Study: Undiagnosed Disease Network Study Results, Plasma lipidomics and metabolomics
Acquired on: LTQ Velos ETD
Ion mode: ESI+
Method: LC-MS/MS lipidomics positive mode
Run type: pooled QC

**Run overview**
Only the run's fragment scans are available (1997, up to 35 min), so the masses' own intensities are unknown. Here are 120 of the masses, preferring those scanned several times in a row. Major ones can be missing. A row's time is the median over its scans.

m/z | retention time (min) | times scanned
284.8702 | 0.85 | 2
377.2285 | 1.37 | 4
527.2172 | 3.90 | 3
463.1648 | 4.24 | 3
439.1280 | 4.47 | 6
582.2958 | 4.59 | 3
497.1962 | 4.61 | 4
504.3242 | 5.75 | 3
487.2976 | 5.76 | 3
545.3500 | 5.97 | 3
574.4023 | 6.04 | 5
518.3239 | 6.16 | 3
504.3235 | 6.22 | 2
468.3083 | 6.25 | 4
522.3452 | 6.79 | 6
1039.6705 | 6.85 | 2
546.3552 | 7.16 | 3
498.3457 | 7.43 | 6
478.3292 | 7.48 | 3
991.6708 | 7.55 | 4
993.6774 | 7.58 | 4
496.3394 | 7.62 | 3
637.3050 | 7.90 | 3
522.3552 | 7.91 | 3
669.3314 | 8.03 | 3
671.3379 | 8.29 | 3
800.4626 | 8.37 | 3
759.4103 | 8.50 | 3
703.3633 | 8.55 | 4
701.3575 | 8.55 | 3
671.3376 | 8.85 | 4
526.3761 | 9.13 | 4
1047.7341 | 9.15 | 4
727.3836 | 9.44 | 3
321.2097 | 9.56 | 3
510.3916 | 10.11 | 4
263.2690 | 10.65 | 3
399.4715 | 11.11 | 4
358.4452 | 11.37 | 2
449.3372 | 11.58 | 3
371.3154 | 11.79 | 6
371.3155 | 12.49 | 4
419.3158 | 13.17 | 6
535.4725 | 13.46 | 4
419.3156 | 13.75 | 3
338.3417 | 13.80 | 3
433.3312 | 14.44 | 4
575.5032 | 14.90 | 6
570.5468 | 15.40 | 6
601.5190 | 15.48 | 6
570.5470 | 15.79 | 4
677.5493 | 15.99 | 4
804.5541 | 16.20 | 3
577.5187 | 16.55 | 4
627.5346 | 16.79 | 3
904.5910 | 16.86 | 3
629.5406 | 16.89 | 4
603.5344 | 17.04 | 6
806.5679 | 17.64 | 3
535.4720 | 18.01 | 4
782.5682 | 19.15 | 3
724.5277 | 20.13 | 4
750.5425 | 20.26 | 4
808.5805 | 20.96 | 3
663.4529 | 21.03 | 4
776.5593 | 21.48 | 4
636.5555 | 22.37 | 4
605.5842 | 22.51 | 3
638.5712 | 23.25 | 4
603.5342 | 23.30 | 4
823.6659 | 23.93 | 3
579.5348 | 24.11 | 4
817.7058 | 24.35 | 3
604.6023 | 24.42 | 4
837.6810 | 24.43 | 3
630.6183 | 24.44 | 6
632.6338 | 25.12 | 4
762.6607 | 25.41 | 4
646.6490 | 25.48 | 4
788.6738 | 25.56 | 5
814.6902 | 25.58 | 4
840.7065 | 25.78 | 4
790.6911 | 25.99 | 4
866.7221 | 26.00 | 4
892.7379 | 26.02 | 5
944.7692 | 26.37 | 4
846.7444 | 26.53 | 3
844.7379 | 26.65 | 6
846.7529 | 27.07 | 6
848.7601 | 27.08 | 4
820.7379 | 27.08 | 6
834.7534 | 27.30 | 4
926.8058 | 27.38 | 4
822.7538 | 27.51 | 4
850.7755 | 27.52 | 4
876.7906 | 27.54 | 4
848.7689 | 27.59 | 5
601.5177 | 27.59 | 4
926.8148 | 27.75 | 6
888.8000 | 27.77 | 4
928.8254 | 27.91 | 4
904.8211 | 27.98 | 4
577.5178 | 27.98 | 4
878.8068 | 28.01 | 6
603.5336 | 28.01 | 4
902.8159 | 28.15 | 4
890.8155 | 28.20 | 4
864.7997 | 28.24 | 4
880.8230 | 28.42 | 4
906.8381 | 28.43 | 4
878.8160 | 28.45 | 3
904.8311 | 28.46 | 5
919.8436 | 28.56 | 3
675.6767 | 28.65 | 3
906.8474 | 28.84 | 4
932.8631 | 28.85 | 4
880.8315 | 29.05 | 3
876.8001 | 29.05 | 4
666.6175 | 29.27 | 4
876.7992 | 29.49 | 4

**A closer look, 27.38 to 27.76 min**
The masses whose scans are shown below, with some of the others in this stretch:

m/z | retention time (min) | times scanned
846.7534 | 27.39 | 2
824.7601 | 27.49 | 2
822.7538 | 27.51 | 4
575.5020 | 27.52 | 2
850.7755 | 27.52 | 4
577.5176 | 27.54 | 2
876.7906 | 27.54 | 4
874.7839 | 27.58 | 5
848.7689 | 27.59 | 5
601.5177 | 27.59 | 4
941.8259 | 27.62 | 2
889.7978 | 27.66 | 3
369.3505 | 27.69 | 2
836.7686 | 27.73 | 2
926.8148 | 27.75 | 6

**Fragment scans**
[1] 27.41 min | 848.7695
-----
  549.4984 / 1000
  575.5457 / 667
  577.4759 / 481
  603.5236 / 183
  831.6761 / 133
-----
Ion formula probably C53H102NO6+.

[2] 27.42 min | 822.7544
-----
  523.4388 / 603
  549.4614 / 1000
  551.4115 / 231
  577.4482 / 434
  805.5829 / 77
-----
Ion formula probably C51H100NO6+. A better scan would help confirm this. Much of the strong signal is not assigned to this ion.

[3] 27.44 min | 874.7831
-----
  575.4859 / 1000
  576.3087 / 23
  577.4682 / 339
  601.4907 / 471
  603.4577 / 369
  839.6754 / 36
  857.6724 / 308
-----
Ion formula probably C55H104NO6+.

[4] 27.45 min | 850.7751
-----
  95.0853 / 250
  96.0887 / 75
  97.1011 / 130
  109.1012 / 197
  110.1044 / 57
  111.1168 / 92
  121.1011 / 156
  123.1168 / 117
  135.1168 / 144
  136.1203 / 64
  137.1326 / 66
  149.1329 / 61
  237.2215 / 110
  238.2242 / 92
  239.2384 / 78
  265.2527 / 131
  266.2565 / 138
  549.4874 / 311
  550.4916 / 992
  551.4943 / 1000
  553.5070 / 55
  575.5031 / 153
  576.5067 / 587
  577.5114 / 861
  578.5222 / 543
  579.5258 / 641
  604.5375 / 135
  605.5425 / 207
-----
Ion formula probably C53H102NO6+. What was isolated is the M+2 isotope of that ion.

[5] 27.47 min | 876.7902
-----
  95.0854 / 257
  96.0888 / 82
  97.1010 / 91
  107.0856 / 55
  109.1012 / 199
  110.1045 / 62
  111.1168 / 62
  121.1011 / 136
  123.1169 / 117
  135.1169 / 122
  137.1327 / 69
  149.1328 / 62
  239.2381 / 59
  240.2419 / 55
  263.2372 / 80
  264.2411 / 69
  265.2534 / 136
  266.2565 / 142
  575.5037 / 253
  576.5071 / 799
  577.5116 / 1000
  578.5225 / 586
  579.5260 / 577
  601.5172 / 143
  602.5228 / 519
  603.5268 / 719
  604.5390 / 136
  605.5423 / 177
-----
Ion formula probably C55H104NO6+. What was isolated is the M+2 isotope of that ion.

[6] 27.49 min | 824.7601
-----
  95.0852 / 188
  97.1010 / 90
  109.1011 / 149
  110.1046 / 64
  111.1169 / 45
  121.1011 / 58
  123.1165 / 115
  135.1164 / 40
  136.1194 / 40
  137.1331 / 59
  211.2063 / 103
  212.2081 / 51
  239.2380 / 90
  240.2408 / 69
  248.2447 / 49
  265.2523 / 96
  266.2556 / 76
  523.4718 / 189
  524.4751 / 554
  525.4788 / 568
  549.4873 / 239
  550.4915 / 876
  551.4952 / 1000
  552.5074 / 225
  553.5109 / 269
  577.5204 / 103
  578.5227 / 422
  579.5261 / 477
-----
Ion formula probably C51H100NO6+. What was isolated is the M+2 isotope of that ion.

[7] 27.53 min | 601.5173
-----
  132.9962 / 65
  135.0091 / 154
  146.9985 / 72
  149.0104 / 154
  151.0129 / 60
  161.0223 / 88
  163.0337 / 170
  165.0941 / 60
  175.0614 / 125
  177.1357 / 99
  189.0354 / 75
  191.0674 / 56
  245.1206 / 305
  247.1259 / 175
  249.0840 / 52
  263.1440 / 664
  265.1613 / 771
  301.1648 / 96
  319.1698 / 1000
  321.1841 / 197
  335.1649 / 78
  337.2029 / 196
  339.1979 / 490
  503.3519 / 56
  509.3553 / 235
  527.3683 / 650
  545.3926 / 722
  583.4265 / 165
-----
Ion formula probably C39H69O4+. A better scan would help confirm this. Much of the strong signal is not assigned to this ion.

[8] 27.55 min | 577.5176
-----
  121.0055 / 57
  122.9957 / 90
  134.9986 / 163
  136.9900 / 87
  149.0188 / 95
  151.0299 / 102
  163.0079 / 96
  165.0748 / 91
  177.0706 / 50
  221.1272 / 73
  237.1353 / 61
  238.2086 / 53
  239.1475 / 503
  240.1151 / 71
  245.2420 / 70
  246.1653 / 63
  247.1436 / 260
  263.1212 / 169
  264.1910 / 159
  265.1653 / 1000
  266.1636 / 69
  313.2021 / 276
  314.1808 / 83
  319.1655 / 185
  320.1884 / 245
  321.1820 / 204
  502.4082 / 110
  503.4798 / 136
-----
Composition C37H69O4+; not identified further. A better scan would help confirm this. Much of the strong signal is not assigned to this ion.

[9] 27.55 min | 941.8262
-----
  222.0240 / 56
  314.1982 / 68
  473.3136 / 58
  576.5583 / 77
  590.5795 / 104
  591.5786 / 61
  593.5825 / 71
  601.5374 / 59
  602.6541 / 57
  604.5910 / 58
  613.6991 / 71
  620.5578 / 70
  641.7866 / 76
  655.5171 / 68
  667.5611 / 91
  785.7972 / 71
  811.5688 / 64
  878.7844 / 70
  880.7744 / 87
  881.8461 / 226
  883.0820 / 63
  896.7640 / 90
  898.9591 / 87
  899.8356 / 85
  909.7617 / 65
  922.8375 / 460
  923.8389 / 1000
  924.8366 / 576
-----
Ion formula probably C59H109N2O6+. This ion alone may not settle the call.

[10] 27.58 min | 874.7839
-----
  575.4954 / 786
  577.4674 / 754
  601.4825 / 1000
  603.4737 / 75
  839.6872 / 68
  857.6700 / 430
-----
Composition C55H104NO6+; not identified further. A better scan would help confirm this.

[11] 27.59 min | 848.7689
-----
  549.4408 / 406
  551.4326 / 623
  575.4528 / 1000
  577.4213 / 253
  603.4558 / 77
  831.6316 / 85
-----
Ion formula probably C53H102NO6+. A better scan would help confirm this. Much of the strong signal is not assigned to this ion.

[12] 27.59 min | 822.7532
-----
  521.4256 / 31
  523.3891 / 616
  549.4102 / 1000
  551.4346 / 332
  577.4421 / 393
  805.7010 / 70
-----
Composition C51H100NO6+; not identified further. A better scan would help confirm this. Much of the strong signal is not assigned to this ion.

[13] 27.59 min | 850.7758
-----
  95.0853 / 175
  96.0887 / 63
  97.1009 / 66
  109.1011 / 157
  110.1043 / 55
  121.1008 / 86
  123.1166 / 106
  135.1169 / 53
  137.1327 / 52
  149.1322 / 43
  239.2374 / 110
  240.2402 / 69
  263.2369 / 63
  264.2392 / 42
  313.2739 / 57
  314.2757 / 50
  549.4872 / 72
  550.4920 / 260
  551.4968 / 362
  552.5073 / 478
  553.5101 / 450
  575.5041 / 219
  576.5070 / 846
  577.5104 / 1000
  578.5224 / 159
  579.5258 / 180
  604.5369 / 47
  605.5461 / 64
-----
Composition C53H102NO6+; not identified further. What was isolated is the M+2 isotope of that ion.

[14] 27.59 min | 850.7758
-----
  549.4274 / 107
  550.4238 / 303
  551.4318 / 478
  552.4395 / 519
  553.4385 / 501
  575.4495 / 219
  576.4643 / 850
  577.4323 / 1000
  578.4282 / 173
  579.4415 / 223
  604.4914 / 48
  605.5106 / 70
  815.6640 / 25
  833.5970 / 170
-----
Ion formula probably C53H102NO6+. What was isolated is the M+2 isotope of that ion.

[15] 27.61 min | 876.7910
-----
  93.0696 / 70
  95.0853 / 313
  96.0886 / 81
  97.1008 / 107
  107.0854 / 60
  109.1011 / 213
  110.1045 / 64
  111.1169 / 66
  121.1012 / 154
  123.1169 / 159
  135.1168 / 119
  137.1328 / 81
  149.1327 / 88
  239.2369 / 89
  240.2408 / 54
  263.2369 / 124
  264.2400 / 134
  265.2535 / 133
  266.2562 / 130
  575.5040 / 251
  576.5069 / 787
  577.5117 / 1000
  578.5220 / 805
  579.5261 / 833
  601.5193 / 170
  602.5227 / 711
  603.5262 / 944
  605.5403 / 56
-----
Ion formula probably C55H104NO6+. What was isolated is the M+2 isotope of that ion.

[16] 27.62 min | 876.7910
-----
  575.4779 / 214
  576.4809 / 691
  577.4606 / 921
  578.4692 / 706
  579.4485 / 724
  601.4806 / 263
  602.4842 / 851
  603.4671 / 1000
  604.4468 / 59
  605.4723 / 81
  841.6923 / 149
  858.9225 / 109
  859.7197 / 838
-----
Ion formula probably C55H104NO6+. What was isolated is the M+2 isotope of that ion.

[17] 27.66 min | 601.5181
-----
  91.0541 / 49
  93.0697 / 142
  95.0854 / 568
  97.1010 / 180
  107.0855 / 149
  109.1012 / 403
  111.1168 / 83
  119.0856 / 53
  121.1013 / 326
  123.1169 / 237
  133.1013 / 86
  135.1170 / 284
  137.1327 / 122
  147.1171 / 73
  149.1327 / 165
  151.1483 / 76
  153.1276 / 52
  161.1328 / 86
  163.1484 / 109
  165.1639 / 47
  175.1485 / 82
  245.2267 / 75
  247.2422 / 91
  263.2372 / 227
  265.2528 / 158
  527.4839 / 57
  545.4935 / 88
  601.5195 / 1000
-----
Ion formula probably C39H69O4+. (p = 0.85).
Peak assignments:
m/z 91.0541 C7H7+
m/z 93.0697 C7H9+
m/z 95.0854 C7H11+
m/z 97.1010 C7H13+
m/z 107.0855 C8H11+
m/z 109.1012 C8H13+
m/z 111.1168 C8H15+
m/z 119.0856 C9H11+
m/z 121.1013 C9H13+
m/z 123.1169 C9H15+
m/z 133.1013 C10H13+
m/z 135.1170 C10H15+
m/z 137.1327 C10H17+
m/z 147.1171 C11H15+
m/z 149.1327 C11H17+
m/z 151.1483 C11H19+
m/z 153.1276 C10H17O+
m/z 161.1328 C12H17+
m/z 163.1484 C12H19+
m/z 165.1639 C12H21+
m/z 175.1485 C13H19+
m/z 245.2267 C18H29+
m/z 247.2422 C18H31+
m/z 263.2372 C18H31O+
m/z 265.2528 C18H33O+
m/z 527.4839 C36H63O2+ (C3H6O2 lost)
m/z 545.4935 C36H65O3+ (C3H4O lost)
m/z 601.5195 C39H69O4+ precursor

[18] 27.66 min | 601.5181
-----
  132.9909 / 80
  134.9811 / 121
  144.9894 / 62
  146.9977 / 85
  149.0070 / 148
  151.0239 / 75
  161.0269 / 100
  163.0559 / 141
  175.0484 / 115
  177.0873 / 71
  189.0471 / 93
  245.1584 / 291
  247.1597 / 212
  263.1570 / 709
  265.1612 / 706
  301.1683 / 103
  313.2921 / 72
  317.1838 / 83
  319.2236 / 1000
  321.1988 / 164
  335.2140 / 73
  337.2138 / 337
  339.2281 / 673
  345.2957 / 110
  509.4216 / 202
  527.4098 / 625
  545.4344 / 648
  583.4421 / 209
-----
Ion formula probably C39H69O4+. A better scan would help confirm this. Much of the strong signal is not assigned to this ion.

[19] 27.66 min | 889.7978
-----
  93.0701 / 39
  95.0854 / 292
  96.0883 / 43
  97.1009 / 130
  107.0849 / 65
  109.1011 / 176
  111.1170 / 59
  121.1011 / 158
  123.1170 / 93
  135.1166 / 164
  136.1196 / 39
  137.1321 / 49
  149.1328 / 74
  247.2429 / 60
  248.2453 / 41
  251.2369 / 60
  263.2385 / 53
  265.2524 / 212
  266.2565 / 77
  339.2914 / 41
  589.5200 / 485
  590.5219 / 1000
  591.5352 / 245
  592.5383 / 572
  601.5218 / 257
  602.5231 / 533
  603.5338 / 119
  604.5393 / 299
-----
Small ions: 149.1328 C11H17+, 135.1166 C10H15+, 123.1170 C9H15+, 121.1011 C9H13+, 111.1170 C8H15+, 109.1011 C8H13+, 107.0849 C8H11+, 97.1009 C7H13+, 95.0854 C7H11+.

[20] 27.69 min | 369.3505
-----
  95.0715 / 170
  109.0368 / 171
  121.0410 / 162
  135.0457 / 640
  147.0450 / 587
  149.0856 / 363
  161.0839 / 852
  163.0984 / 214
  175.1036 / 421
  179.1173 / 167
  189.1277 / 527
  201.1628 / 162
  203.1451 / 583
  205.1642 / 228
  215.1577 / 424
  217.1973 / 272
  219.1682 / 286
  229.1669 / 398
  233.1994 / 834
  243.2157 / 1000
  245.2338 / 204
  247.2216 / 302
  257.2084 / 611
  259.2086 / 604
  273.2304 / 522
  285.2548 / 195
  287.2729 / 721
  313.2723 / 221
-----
Composition C27H45+; not identified further. A better scan would help confirm this. Much of the strong signal is not assigned to this ion.

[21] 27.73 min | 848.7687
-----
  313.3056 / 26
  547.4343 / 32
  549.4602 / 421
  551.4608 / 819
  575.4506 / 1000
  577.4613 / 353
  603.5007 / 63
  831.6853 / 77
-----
Ion formula probably C53H102NO6+. Much of the strong signal is not assigned to this ion.

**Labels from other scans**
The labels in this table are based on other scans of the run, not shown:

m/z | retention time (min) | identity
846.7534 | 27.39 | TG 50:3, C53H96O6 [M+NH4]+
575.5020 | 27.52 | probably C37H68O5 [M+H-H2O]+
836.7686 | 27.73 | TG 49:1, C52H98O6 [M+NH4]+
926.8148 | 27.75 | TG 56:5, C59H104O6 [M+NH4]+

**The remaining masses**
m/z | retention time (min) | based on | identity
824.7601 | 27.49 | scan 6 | perhaps an isotope peak of C51H100NO6+
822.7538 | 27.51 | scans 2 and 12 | tentatively C51H100NO6+ (the spectrum may be mixed)
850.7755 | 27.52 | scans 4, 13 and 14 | perhaps an isotope peak of C53H102NO6+
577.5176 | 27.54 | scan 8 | probably C37H69O4+ (the spectrum may be mixed)
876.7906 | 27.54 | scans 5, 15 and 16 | perhaps an isotope peak of C55H104NO6+
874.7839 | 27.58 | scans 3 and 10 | tentatively C55H104NO6+
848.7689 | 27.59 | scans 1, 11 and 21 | tentatively C53H102NO6+
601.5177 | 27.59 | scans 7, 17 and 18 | tentatively C39H69O4+ (the spectrum may be mixed)
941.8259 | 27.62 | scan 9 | tentatively C59H109N2O6+
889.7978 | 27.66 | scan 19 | unlabelled
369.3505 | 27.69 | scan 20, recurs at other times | probably C27H45+ (the spectrum may be mixed) (perhaps background, or a peak's tail)